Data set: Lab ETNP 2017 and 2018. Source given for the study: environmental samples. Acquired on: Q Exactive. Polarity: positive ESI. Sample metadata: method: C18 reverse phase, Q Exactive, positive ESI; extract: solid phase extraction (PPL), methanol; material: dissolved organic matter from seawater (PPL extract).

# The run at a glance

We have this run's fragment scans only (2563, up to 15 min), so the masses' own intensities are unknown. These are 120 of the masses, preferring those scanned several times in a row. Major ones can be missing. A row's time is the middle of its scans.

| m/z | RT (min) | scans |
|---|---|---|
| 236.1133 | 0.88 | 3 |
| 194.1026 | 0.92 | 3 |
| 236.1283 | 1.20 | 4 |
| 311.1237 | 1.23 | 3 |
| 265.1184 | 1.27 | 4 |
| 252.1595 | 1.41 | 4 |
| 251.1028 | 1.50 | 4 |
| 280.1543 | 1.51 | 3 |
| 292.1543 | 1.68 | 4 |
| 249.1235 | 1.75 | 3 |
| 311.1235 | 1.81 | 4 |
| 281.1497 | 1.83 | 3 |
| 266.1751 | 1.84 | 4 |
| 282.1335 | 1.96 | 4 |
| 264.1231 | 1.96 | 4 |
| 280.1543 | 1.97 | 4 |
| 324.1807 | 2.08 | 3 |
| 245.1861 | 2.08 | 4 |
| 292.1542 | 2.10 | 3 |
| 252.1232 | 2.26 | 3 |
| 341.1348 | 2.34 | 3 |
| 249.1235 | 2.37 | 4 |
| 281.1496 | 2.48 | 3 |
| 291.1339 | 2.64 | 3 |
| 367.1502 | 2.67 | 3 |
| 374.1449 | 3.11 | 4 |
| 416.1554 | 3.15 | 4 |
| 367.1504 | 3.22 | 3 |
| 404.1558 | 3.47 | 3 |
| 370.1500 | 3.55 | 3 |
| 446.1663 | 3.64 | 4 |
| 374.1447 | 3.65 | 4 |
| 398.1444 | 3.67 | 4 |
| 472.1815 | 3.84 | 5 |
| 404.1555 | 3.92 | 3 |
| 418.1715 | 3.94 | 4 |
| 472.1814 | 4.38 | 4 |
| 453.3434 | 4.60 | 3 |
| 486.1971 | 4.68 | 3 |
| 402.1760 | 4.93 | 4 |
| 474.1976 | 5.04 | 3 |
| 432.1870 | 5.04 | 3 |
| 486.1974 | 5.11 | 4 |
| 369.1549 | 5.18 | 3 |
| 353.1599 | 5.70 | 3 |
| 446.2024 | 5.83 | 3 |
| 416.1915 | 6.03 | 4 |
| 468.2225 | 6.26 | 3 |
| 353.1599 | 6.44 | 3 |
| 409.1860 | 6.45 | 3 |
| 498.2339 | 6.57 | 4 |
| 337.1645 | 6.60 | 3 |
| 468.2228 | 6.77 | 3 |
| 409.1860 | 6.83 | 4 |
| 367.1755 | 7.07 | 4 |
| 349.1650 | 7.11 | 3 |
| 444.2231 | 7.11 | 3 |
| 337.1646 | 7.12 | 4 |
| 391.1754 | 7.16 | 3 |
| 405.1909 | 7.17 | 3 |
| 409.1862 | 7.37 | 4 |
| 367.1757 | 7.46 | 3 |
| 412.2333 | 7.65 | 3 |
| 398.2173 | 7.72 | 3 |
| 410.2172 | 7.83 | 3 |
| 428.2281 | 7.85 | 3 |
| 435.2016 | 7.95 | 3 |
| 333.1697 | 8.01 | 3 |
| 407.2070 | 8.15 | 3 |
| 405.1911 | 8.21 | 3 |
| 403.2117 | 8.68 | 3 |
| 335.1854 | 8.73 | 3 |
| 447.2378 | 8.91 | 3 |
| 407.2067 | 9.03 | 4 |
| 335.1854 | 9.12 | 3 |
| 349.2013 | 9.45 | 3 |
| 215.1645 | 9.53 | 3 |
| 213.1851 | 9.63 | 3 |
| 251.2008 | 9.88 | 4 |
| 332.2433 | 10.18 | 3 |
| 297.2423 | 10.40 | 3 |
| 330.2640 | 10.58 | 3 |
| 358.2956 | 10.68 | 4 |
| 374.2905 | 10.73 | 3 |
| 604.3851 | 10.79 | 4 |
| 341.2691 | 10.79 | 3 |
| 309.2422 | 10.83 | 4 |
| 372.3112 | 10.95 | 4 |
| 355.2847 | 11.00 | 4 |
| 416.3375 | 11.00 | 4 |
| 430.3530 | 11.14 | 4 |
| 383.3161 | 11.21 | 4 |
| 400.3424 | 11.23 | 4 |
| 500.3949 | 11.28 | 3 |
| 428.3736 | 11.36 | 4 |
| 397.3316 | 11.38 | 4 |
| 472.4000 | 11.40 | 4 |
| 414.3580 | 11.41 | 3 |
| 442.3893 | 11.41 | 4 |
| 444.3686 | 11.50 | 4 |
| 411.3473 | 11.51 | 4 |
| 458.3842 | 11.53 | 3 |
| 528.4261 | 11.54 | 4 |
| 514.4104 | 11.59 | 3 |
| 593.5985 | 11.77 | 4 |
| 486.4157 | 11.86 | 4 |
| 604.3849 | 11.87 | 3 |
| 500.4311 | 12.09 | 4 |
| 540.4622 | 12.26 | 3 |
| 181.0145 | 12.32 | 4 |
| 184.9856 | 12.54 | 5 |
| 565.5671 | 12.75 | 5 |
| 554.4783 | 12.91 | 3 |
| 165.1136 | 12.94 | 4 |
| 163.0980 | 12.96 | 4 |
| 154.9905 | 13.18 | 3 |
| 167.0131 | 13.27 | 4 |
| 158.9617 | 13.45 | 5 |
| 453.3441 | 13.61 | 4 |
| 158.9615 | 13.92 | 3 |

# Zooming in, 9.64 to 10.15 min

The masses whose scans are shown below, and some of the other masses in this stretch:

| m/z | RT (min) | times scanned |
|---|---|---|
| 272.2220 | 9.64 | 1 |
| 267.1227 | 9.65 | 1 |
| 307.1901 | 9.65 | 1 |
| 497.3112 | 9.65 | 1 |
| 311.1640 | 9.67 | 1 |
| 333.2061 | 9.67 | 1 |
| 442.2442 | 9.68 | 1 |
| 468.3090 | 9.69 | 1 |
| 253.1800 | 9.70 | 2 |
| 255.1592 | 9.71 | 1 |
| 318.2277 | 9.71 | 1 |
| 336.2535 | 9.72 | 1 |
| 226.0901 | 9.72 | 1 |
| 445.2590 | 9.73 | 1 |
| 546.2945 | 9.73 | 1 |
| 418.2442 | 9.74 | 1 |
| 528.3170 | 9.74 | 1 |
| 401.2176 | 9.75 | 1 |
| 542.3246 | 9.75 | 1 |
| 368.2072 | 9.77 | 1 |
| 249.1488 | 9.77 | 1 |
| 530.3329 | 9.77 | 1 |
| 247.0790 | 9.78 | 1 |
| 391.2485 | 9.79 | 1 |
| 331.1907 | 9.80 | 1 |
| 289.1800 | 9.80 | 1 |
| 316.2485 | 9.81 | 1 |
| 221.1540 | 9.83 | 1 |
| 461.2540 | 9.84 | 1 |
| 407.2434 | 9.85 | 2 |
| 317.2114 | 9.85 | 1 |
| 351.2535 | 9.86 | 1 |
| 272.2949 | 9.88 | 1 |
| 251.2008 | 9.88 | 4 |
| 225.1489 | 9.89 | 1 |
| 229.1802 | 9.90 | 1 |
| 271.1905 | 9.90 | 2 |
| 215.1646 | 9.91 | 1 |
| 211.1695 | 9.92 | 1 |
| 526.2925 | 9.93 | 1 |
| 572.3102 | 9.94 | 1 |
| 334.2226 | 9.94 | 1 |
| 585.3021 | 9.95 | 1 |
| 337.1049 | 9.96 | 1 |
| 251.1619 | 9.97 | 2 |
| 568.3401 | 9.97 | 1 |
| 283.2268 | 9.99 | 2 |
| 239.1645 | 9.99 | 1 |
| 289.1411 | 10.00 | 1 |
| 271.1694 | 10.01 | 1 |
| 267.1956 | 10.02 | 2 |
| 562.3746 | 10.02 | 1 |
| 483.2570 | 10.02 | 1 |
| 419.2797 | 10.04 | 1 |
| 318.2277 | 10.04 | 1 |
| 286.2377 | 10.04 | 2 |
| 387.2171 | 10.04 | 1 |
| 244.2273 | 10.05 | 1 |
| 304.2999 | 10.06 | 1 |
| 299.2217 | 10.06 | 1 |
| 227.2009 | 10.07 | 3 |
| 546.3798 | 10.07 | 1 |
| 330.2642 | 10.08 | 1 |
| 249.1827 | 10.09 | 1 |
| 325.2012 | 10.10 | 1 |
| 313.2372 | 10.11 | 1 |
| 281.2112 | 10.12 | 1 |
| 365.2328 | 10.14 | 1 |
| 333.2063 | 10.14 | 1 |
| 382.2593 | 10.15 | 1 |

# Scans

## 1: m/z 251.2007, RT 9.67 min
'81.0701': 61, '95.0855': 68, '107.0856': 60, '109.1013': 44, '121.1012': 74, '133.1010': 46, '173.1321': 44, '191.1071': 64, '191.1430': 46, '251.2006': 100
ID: Ion formula C16H27O2+; adduct and structure open.
Peaks: 251.2006 = C16H27O2+ (precursor); 191.1430 = C13H19O+ loss of C3H8O; 173.1321 = C13H17+; 133.1010 = C10H13+ loss of C6H14O2; 121.1012 = C9H13+ loss of C7H14O2; 109.1013 = C8H13+ loss of C8H14O2; 107.0856 = C8H11+ loss of C8H16O2; 95.0855 = C7H11+ loss of C9H16O2; 81.0701 = C6H9+ loss of C10H18O2

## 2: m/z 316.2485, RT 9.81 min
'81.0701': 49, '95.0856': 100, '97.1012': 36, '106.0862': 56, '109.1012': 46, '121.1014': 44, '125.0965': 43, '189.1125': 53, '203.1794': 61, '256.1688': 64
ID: Ion formula C17H34NO4+; adduct and structure open.
Peaks: 203.1794 = C15H23+; 189.1125 = C9H17O4+ loss of C8H17N; 125.0965 = C8H13O+ loss of C9H21NO3; 121.1014 = C9H13+; 109.1012 = C8H13+; 97.1012 = C7H13+; 95.0856 = C7H11+; 81.0701 = C6H9+

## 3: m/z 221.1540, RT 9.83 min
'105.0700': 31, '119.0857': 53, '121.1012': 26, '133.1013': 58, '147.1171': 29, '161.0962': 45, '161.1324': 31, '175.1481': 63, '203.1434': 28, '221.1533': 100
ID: Ion formula C14H21O2+; adduct and structure open.
Peaks: 221.1533 = C14H21O2+ (precursor); 203.1434 = C14H19O+ loss of H2O; 175.1481 = C13H19+ loss of CH2O2; 161.1324 = C12H17+ loss of C2H4O2; 161.0962 = C11H13O+ loss of C3H8O; 147.1171 = C11H15+ loss of C3H6O2; 133.1013 = C10H13+ loss of C4H8O2; 121.1012 = C9H13+ loss of C5H8O2; 119.0857 = C9H11+ loss of C5H10O2; 105.0700 = C8H9+ loss of C6H12O2

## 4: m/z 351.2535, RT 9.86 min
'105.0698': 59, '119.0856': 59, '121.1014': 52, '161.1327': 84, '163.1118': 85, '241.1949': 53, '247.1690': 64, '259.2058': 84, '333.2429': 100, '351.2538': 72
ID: Ion C21H35O4+, likely [M+H]+ of C21H34O4; structure open.
Peaks: 351.2538 = C21H35O4+ (precursor); 333.2429 = C21H33O3+ loss of H2O; 259.2058 = C18H27O+ loss of C3H8O3; 247.1690 = C16H23O2+ loss of C5H12O2; 241.1949 = C18H25+; 163.1118 = C11H15O+ loss of C10H20O3; 161.1327 = C12H17+ loss of C9H18O4; 121.1014 = C9H13+; 119.0856 = C9H11+; 105.0698 = C8H9+

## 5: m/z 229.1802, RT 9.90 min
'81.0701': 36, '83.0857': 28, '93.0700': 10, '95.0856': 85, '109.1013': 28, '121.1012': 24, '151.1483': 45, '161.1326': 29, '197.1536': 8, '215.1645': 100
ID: Ion C13H25O3+, likely [M+H]+ of C13H24O3; structure open. Class: Fatty Acyls.
Peaks: 215.1645 = C12H23O3+ loss of CH2; 197.1536 = C12H21O2+ loss of CH4O; 161.1326 = C12H17+; 151.1483 = C11H19+ loss of C2H6O3; 121.1012 = C9H13+; 109.1013 = C8H13+ loss of C5H12O3; 95.0856 = C7H11+ loss of C6H14O3; 93.0700 = C7H9+; 83.0857 = C6H11+ loss of C7H14O3; 81.0701 = C6H9+ loss of C7H16O3

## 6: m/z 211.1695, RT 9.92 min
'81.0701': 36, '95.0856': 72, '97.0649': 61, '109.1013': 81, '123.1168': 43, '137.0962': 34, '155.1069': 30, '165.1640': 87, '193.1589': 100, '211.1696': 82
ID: Ion formula C13H23O2+; adduct and structure open.
Peaks: 211.1696 = C13H23O2+ (precursor); 193.1589 = C13H21O+ loss of H2O; 165.1640 = C12H21+ loss of CH2O2; 155.1069 = C9H15O2+ loss of C4H8; 137.0962 = C9H13O+ loss of C4H10O; 123.1168 = C9H15+ loss of C4H8O2; 109.1013 = C8H13+ loss of C5H10O2; 97.0649 = C6H9O+ loss of C7H14O; 95.0856 = C7H11+ loss of C6H12O2; 81.0701 = C6H9+ loss of C7H14O2

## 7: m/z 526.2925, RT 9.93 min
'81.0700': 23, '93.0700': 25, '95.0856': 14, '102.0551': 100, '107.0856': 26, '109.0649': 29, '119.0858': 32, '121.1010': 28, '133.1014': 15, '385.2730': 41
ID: LPE 22:6, C27H44NO7P, [M+H]+; lysophosphatidylethanolamine by its class-specific fragments.
Peaks: 385.2730 = C25H37O3+ loss of C2H8NO4P; 133.1014 = C10H13+; 121.1010 = C9H13+; 119.0858 = C9H11+; 109.0649 = C7H9O+; 107.0856 = C8H11+; 102.0551 = C4H8NO2+; 95.0856 = C7H11+; 93.0700 = C7H9+; 81.0700 = C6H9+

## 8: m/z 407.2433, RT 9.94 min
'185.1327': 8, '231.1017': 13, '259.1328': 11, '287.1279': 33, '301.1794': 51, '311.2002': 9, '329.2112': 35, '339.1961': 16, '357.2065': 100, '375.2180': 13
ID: Ion C23H35O6+, likely [M+H]+ of C23H34O6; structure open.
Peaks: 375.2180 = C22H31O5+ loss of CH4O; 357.2065 = C22H29O4+; 339.1961 = C22H27O3+; 329.2112 = C21H29O3+ loss of C2H6O3; 311.2002 = C21H27O2+; 301.1794 = C19H25O3+ loss of C4H10O3; 259.1328 = C16H19O3+ loss of C7H16O3; 231.1017 = C14H15O3+ loss of C9H20O3; 185.1327 = C14H17+

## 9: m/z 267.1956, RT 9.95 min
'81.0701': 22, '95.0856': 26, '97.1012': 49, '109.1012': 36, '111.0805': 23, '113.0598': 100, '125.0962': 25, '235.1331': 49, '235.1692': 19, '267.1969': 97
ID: Ion formula C16H27O3+; adduct and structure open.
Peaks: 267.1969 = C16H27O3+ (precursor); 235.1692 = C15H23O2+ loss of CH4O; 125.0962 = C8H13O+ loss of C8H14O2; 113.0598 = C6H9O2+ loss of C10H18O; 111.0805 = C7H11O+ loss of C9H16O2; 109.1012 = C8H13+ loss of C8H14O3; 97.1012 = C7H13+ loss of C9H14O3; 95.0856 = C7H11+ loss of C9H16O3; 81.0701 = C6H9+ loss of C10H18O3

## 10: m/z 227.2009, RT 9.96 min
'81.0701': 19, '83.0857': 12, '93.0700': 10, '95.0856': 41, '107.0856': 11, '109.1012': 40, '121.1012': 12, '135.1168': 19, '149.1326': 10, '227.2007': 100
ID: Ion C14H27O2+, likely [M+H]+ of C14H26O2; structure open.
Peaks: 227.2007 = C14H27O2+ (precursor); 149.1326 = C11H17+; 121.1012 = C9H13+; 109.1012 = C8H13+ loss of C6H14O2; 107.0856 = C8H11+; 95.0856 = C7H11+ loss of C7H16O2; 93.0700 = C7H9+; 83.0857 = C6H11+ loss of C8H16O2; 81.0701 = C6H9+ loss of C8H18O2

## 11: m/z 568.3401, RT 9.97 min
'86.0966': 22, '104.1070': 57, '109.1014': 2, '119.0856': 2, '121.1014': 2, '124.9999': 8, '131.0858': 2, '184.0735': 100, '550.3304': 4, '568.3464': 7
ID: lysophosphatidylcholine; LPC 22:6; C30H50NO7P; [M+H]+. Double-bond position and branching are not determined.
Peaks: 568.3464 = C30H51NO7P+ (precursor); 184.0735 = C5H15NO4P+; 124.9999 = C2H6O4P+; 104.1070 = C5H14NO+; 86.0966 = C5H12N+

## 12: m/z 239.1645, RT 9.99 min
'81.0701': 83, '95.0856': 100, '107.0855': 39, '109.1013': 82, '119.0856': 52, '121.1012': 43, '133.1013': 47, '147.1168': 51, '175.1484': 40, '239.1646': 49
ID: Ion formula C14H23O3+; adduct and structure open.
Peaks: 239.1646 = C14H23O3+ (precursor); 175.1484 = C13H19+ loss of CH2O2 + H2O; 147.1168 = C11H15+ loss of C3H8O3; 133.1013 = C10H13+ loss of C4H10O3; 121.1012 = C9H13+ loss of C5H10O3; 119.0856 = C9H11+ loss of C5H12O3; 109.1013 = C8H13+ loss of C6H10O3; 107.0855 = C8H11+ loss of C6H12O3; 95.0856 = C7H11+ loss of C7H12O3; 81.0701 = C6H9+ loss of C8H14O3

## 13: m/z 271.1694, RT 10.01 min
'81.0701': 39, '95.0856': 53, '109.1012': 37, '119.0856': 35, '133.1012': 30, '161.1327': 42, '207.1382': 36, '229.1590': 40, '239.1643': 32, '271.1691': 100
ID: Ion formula C18H23O2+; adduct and structure open.
Peaks: 271.1691 = C18H23O2+ (precursor); 229.1590 = C16H21O+ loss of C2H2O; 207.1382 = C13H19O2+ loss of C5H4; 161.1327 = C12H17+ loss of C6H6O2; 133.1012 = C10H13+ loss of C8H10O2; 119.0856 = C9H11+ loss of C9H12O2; 109.1012 = C8H13+ loss of C10H10O2; 95.0856 = C7H11+ loss of C11H12O2; 81.0701 = C6H9+ loss of C12H14O2

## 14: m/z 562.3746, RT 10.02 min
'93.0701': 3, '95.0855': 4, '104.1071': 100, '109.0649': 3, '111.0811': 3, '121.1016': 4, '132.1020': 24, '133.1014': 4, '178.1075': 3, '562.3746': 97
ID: [M+H]+ of C32H51NO7; a weak lead is LDGCC 22:6, CCC=CCC=CCC=CCC=CCC=CCC=CCCC(=O)OCC(O)COC(OCC[N+](C)(C)C)C(=O)[O-] or something close to it.
Peaks: 562.3746 = C32H52NO7+ (precursor); 132.1020 = C6H14NO2+; 104.1071 = C5H14NO+

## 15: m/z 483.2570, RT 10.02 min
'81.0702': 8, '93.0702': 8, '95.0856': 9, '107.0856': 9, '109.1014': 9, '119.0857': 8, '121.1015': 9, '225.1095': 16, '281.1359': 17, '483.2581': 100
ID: Ion C23H40NaO9+, likely [M+Na]+ of C23H40O9; structure open.
Peaks: 483.2581 = C23H40NaO9+ (precursor); 281.1359 = C13H22NaO5+; 225.1095 = C10H18NaO4+; 121.1015 = C9H13+; 119.0857 = C9H11+; 109.1014 = C8H13+; 107.0856 = C8H11+; 95.0856 = C7H11+; 93.0702 = C7H9+; 81.0702 = C6H9+

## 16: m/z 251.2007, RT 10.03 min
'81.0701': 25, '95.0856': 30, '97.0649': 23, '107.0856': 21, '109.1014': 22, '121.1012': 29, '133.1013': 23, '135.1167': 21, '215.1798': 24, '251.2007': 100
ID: Ion formula C16H27O2+; adduct and structure open.
Peaks: 251.2007 = C16H27O2+ (precursor); 215.1798 = C16H23+ loss of 2 H2O; 135.1167 = C10H15+ loss of C6H12O2; 133.1013 = C10H13+ loss of C6H14O2; 121.1012 = C9H13+ loss of C7H14O2; 109.1014 = C8H13+ loss of C8H14O2; 107.0856 = C8H11+ loss of C8H16O2; 97.0649 = C6H9O+ loss of C10H18O; 95.0856 = C7H11+ loss of C9H16O2; 81.0701 = C6H9+ loss of C10H18O2

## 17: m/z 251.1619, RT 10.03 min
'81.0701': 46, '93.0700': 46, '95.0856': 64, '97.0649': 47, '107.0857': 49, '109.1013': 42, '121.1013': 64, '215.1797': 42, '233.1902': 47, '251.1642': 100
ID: Appears at about the same time as scan 5, and the two masses fit one molecule, C13H24O3, as [M+H]+ there and [M+Na]+ here. From this scan alone: By mass alone: 109.1013 C8H13+, 97.0649 C6H9O+, 95.0856 C7H11+, 81.0701 C6H9+.

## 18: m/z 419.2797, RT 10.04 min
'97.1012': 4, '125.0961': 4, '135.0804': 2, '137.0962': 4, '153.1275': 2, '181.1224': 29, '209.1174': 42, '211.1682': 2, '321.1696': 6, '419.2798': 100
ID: [M+H]+ of C25H38O5; probably smenopyrone, CCc1oc(C(C)C(O)C(C)C2=C(C)C(=O)C(C)C(C(C)CC)O2)c(C)c(=O)c1C or a near isomer.
Peaks: 419.2798 = C25H39O5+ (precursor); 321.1696 = C18H25O5+ loss of C7H14; 209.1174 = C12H17O3+; 181.1224 = C11H17O2+; 153.1275 = C10H17O+; 137.0962 = C9H13O+; 135.0804 = C9H11O+; 125.0961 = C8H13O+; 97.1012 = C7H13+
Chance of each structure for C25H38O5 [M+H]+: smenopyrone, CCc1oc(C(C)C(O)C(C)C2=C(C)C(=O)C(C)C(C(C)CC)O2)c(C)c(=O)c1C (0.40); other (0.60)

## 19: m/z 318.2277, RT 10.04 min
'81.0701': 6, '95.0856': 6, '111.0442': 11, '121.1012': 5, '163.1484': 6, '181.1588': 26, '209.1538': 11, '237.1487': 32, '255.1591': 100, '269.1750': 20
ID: Ion C16H32NO5+, likely [M+NH4]+ of C16H28O5; structure open.
Peaks: 269.1750 = C15H25O4+; 255.1591 = C14H23O4+; 237.1487 = C14H21O3+; 209.1538 = C13H21O2+; 181.1588 = C12H21O+ loss of C4H11NO4; 163.1484 = C12H19+; 121.1012 = C9H13+; 111.0442 = C6H7O2+; 95.0856 = C7H11+; 81.0701 = C6H9+

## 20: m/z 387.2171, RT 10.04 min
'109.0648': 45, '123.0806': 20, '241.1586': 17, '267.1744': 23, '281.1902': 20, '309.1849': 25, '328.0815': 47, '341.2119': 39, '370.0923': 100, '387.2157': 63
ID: Ion formula C23H31O5+; adduct and structure open.
Peaks: 387.2157 = C23H31O5+ (precursor); 341.2119 = C22H29O3+ loss of CH2O2; 309.1849 = C21H25O2+ loss of C2H6O3; 281.1902 = C20H25O+ loss of C3H6O4; 267.1744 = C19H23O+ loss of C4H8O4; 241.1586 = C17H21O+ loss of C6H10O4; 123.0806 = C8H11O+; 109.0648 = C7H9O+

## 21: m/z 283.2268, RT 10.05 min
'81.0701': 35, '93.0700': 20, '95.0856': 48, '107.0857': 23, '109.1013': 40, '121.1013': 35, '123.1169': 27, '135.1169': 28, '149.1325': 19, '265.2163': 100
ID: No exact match. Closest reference: FA 18:2;O ([M+H]+ 297.2424), shifted by -14.0157 (-CH2). Ion C17H31O3+, neutral C17H30O3. The scaffold is a hypothesis.
Peaks: 265.2163 = C17H29O2+ loss of H2O; 149.1325 = C11H17+ loss of C6H14O3; 135.1169 = C10H15+ loss of C7H16O3; 123.1169 = C9H15+ loss of C8H16O3; 121.1013 = C9H13+ loss of C8H18O3; 109.1013 = C8H13+ loss of C9H18O3; 107.0857 = C8H11+ loss of C9H20O3; 95.0856 = C7H11+ loss of C10H20O3; 93.0700 = C7H9+ loss of C10H22O3; 81.0701 = C6H9+

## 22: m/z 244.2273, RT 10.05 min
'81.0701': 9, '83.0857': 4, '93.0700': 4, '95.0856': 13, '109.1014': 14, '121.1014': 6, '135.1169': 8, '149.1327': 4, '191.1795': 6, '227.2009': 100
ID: Comes out with scan 10, and the two masses fit one molecule, C14H26O2, as [M+H]+ there and [M+NH4]+ here. So this ion is probably C14H30NO2+.
Peaks: 227.2009 = C14H27O2+ loss of NH3; 191.1795 = C14H23+ loss of 2 H2O + NH3; 149.1327 = C11H17+; 121.1014 = C9H13+; 109.1014 = C8H13+; 95.0856 = C7H11+; 93.0700 = C7H9+; 83.0857 = C6H11+ loss of C8H19NO2; 81.0701 = C6H9+

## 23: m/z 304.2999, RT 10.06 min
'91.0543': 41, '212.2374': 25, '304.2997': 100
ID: [M]+ of C21H38N: Benzododecinium, CCCCCCCCCCCC[N+](C)(C)Cc1ccccc1, or an isomer much like it.
Peaks: 304.2997 = C21H38N+ (precursor); 212.2374 = C14H30N+ loss of C7H8; 91.0543 = C7H7+

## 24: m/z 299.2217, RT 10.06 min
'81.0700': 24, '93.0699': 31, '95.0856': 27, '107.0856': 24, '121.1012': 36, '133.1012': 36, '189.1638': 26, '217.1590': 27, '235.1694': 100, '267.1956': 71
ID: Ion C17H31O4+, likely [M+H]+ of C17H30O4; structure open.
Peaks: 267.1956 = C16H27O3+ loss of CH4O; 235.1694 = C15H23O2+; 217.1590 = C15H21O+; 189.1638 = C14H21+; 133.1012 = C10H13+; 121.1012 = C9H13+ loss of C8H18O4; 107.0856 = C8H11+ loss of C9H20O4; 95.0856 = C7H11+; 93.0699 = C7H9+; 81.0700 = C6H9+

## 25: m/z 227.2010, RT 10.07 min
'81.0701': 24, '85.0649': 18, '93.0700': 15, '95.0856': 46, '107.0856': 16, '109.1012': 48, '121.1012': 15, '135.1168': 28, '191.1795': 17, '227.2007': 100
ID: Ion C14H27O2+, likely [M+H]+ of C14H26O2; structure open.
Peaks: 227.2007 = C14H27O2+ (precursor); 191.1795 = C14H23+ loss of 2 H2O; 121.1012 = C9H13+; 109.1012 = C8H13+ loss of C6H14O2; 107.0856 = C8H11+; 95.0856 = C7H11+ loss of C7H16O2; 93.0700 = C7H9+; 85.0649 = C5H9O+ loss of C9H18O; 81.0701 = C6H9+ loss of C8H18O2

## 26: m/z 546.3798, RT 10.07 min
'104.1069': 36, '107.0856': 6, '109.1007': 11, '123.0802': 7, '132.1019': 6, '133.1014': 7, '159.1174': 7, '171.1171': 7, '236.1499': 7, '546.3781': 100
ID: Best ion formula, uncertain: C32H52NO6+.
Peaks: 546.3781 = C32H52NO6+ (precursor); 236.1499 = C10H22NO5+; 171.1171 = C13H15+; 159.1174 = C12H15+; 133.1014 = C10H13+; 132.1019 = C6H14NO2+; 123.0802 = C8H11O+; 109.1007 = C8H13+; 107.0856 = C8H11+; 104.1069 = C5H14NO+
Chance of each structure for C32H48O6 [M+NH4]+: C=C(C=CC=C(CCC=C(C)C)COC(C)=O)C1CCC2(C(CCCO)C(=C(C)C=O)CCC2(C)O)C1O (0.08); C=C1C(C(C)CCC=C(C)C(=O)O)CCC2(C)OC1(O)CC1C2=CCC2C(C)(C)C(OC(C)=O)CCC12C (0.04); other (0.88)

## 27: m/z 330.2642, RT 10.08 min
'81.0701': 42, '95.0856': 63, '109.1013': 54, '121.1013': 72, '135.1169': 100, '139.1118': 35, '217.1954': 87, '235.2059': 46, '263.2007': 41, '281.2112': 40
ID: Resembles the [M+NH4]+ spectrum of Nephrosteranic acid (CCCCCCCCCCCC1OC(=O)C(C)C1C(=O)O, m/z 316.2482); the precursor differs by +CH2. Ion C18H36NO4+, neutral C18H32O4. Treat the relationship as a lead only.
Peaks: 281.2112 = C17H29O3+; 263.2007 = C17H27O2+; 235.2059 = C16H27O+; 217.1954 = C16H25+; 135.1169 = C10H15+; 121.1013 = C9H13+; 109.1013 = C8H13+; 95.0856 = C7H11+; 81.0701 = C6H9+

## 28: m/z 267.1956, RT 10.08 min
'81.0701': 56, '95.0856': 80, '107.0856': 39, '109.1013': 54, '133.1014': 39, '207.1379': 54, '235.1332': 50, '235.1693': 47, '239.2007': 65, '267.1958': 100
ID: Ion formula C16H27O3+; adduct and structure open.
Peaks: 267.1958 = C16H27O3+ (precursor); 239.2007 = C15H27O2+ loss of CO; 235.1693 = C15H23O2+ loss of CH4O; 207.1379 = C13H19O2+ loss of C3H8O; 133.1014 = C10H13+ loss of C6H14O3; 109.1013 = C8H13+ loss of C8H14O3; 107.0856 = C8H11+ loss of C8H16O3; 95.0856 = C7H11+ loss of C9H16O3; 81.0701 = C6H9+ loss of C10H18O3

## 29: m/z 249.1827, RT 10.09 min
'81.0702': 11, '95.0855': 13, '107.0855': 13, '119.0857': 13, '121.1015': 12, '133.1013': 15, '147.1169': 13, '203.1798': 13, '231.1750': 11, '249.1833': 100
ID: Comes out with scan 10, and together they fit one molecule, C14H26O2, as [M+H]+ there and [M+Na]+ here. So this ion is probably C14H26NaO2+.
Peaks: 249.1833 = C14H26NaO2+ (precursor); 147.1169 = C11H15+; 133.1013 = C10H13+; 121.1015 = C9H13+; 119.0857 = C9H11+; 107.0855 = C8H11+; 95.0855 = C7H11+ loss of C7H15NaO2; 81.0702 = C6H9+ loss of C8H17NaO2

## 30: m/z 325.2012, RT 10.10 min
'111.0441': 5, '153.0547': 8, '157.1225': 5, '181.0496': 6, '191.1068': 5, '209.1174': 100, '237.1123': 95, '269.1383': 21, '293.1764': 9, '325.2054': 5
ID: Ion C18H29O5+, likely [M+H]+ of C18H28O5; structure open.
Peaks: 269.1383 = C14H21O5+ loss of C4H8; 237.1123 = C13H17O4+ loss of C5H12O; 209.1174 = C12H17O3+ loss of C6H12O2; 191.1068 = C12H15O2+ loss of C6H14O3; 181.0496 = C9H9O4+ loss of C9H20O; 157.1225 = C9H17O2+ loss of C9H12O3; 153.0547 = C8H9O3+ loss of C10H20O2; 111.0441 = C6H7O2+

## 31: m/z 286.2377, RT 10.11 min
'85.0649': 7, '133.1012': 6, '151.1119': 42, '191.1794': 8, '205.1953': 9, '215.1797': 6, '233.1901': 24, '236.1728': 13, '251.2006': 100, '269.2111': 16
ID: Ion C16H32NO3+, likely [M+NH4]+ of C16H28O3; structure open.
Peaks: 269.2111 = C16H29O3+ loss of NH3; 251.2006 = C16H27O2+ loss of H2O + NH3; 233.1901 = C16H25O+ loss of 2 H2O + NH3; 215.1797 = C16H23+; 205.1953 = C15H25+; 191.1794 = C14H23+; 151.1119 = C10H15O+; 133.1012 = C10H13+; 85.0649 = C5H9O+

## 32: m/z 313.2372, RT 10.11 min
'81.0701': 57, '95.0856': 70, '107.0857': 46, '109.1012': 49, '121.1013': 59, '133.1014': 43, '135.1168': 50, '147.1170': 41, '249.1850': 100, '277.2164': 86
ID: Appears at about the same time as scan 27, and the two masses fit one molecule, C18H32O4, as [M+NH4]+ there and [M+H]+ here. [M+H]+ of C18H32O4; a weak lead is dimethyl (E)-hexadec-7-enedioate, COC(=O)CCCCCC=CCCCCCCCC(=O)OC or something close to it.
Peaks: 277.2164 = C18H29O2+ loss of 2 H2O; 249.1850 = C16H25O2+; 147.1170 = C11H15+; 135.1168 = C10H15+ loss of C8H18O4; 133.1014 = C10H13+; 121.1013 = C9H13+ loss of C9H20O4; 109.1012 = C8H13+; 107.0857 = C8H11+; 95.0856 = C7H11+; 81.0701 = C6H9+
Chance of each structure for C18H32O4 [M+H]+: dimethyl (E)-hexadec-7-enedioate, COC(=O)CCCCCC=CCCCCCCCC(=O)OC (0.35); other (0.65)

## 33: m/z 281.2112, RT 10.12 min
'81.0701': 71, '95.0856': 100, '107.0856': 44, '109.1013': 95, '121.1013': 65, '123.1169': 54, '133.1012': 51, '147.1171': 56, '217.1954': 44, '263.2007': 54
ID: Ion formula C17H29O3+; adduct and structure open.
Peaks: 263.2007 = C17H27O2+ loss of H2O; 217.1954 = C16H25+ loss of CH2O2 + H2O; 147.1171 = C11H15+ loss of C6H14O3; 133.1012 = C10H13+ loss of C7H16O3; 123.1169 = C9H15+ loss of C8H14O3; 121.1013 = C9H13+ loss of C8H16O3; 109.1013 = C8H13+ loss of C9H16O3; 107.0856 = C8H11+ loss of C9H18O3; 95.0856 = C7H11+ loss of C10H18O3; 81.0701 = C6H9+

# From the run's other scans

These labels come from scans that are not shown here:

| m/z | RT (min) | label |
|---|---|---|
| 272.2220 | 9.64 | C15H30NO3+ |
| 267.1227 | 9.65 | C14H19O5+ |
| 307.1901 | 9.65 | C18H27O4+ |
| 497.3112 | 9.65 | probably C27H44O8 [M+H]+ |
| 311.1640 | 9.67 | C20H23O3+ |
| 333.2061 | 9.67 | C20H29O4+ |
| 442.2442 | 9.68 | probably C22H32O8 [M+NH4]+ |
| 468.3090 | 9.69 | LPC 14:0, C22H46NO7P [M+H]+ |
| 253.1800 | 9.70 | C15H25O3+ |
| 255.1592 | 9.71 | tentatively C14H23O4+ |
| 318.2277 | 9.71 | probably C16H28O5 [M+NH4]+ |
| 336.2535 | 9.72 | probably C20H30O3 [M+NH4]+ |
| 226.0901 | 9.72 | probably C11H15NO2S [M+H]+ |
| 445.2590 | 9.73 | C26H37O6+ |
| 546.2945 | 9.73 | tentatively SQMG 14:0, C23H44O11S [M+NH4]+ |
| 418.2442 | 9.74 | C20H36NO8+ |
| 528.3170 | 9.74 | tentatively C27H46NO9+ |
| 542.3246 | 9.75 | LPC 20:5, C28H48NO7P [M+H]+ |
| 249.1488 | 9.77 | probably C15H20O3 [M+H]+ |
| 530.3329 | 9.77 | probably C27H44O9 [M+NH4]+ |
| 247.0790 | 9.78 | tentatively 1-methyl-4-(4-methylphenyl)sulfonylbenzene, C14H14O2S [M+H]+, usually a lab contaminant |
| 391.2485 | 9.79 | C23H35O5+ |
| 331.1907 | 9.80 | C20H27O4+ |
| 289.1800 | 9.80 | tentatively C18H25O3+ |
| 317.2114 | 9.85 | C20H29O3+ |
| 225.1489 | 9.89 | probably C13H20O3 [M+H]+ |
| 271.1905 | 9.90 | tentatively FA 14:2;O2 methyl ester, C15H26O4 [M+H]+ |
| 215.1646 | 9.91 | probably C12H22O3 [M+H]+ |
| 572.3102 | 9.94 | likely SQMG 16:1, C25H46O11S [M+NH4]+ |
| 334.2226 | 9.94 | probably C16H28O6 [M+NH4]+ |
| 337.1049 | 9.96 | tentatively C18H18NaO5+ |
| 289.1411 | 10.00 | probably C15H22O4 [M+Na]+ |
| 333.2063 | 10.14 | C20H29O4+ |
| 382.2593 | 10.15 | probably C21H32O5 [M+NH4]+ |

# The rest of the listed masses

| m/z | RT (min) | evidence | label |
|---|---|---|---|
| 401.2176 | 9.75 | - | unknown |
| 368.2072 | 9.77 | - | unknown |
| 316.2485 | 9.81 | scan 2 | C17H34NO4+ |
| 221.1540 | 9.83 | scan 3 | C14H21O2+ |
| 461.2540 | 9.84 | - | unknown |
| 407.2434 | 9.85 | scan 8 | probably C23H34O6 [M+H]+ |
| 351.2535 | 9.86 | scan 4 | probably C21H34O4 [M+H]+ |
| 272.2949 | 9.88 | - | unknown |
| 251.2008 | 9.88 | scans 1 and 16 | C16H27O2+ |
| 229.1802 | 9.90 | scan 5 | probably C13H24O3 [M+H]+ |
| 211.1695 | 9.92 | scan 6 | C13H23O2+ |
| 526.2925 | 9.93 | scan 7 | LPE 22:6, C27H44NO7P [M+H]+ |
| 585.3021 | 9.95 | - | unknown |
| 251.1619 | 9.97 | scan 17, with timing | probably [M+Na]+ of the molecule that gives 229.1802 (C13H24O3) |
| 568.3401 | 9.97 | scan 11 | LPC 22:6, C30H50NO7P [M+H]+ |
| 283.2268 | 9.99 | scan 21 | probably C17H30O3 [M+H]+ |
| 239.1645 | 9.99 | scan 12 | C14H23O3+ |
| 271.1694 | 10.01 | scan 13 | C18H23O2+ |
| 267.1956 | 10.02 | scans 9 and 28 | C16H27O3+ |
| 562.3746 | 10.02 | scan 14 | tentatively LDGCC 22:6 or an isomer, C32H51NO7 [M+H]+ |
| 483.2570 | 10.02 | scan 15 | probably C23H40O9 [M+Na]+ |
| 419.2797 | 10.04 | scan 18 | likely smenopyrone or an isomer, C25H38O5 [M+H]+ |
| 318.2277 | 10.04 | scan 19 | probably C16H28O5 [M+NH4]+ |
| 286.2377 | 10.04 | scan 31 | probably C16H28O3 [M+NH4]+ |
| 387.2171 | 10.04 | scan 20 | C23H31O5+ |
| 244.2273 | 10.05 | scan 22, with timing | probably [M+NH4]+ of the molecule that gives 227.2009 (C14H26O2) |
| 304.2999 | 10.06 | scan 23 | Benzododecinium or an isomer, C21H38N [M]+, usually a lab contaminant |
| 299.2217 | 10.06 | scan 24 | probably C17H30O4 [M+H]+ |
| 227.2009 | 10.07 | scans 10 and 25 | probably C14H26O2 [M+H]+ |
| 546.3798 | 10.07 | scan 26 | tentatively C32H52NO6+ |
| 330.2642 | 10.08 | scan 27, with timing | probably [M+NH4]+ of the molecule that gives 313.2372 (tentatively dimethyl (E)-hexadec-7-enedioate or an isomer) |
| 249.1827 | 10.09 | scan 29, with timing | probably [M+Na]+ of the molecule that gives 227.2009 (C14H26O2) |
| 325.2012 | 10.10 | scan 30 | probably C18H28O5 [M+H]+ |
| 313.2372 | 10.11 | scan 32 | tentatively dimethyl (E)-hexadec-7-enedioate or an isomer, C18H32O4 [M+H]+ |
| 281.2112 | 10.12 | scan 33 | C17H29O3+ |
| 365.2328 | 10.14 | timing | probably [M+H]+ of the molecule that gives 382.2593 (C21H32O5) |

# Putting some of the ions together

- At 9.90 min, 2 masses probably come from one molecule, C13H24O3: 229.1802 [M+H]+ and 251.1619 [M+Na]+.
- At 10.07 min, 3 masses probably come from one molecule, C14H26O2: 227.2009 [M+H]+, 249.1827 [M+Na]+ and 244.2273 [M+NH4]+.
- At 10.11 min, 2 masses probably come from one molecule, tentatively dimethyl (E)-hexadec-7-enedioate or an isomer (C18H32O4): 313.2372 [M+H]+ and 330.2642 [M+NH4]+.
- At 10.15 min, 2 masses probably come from one molecule, C21H32O5: 382.2593 [M+NH4]+ and 365.2328 [M+H]+.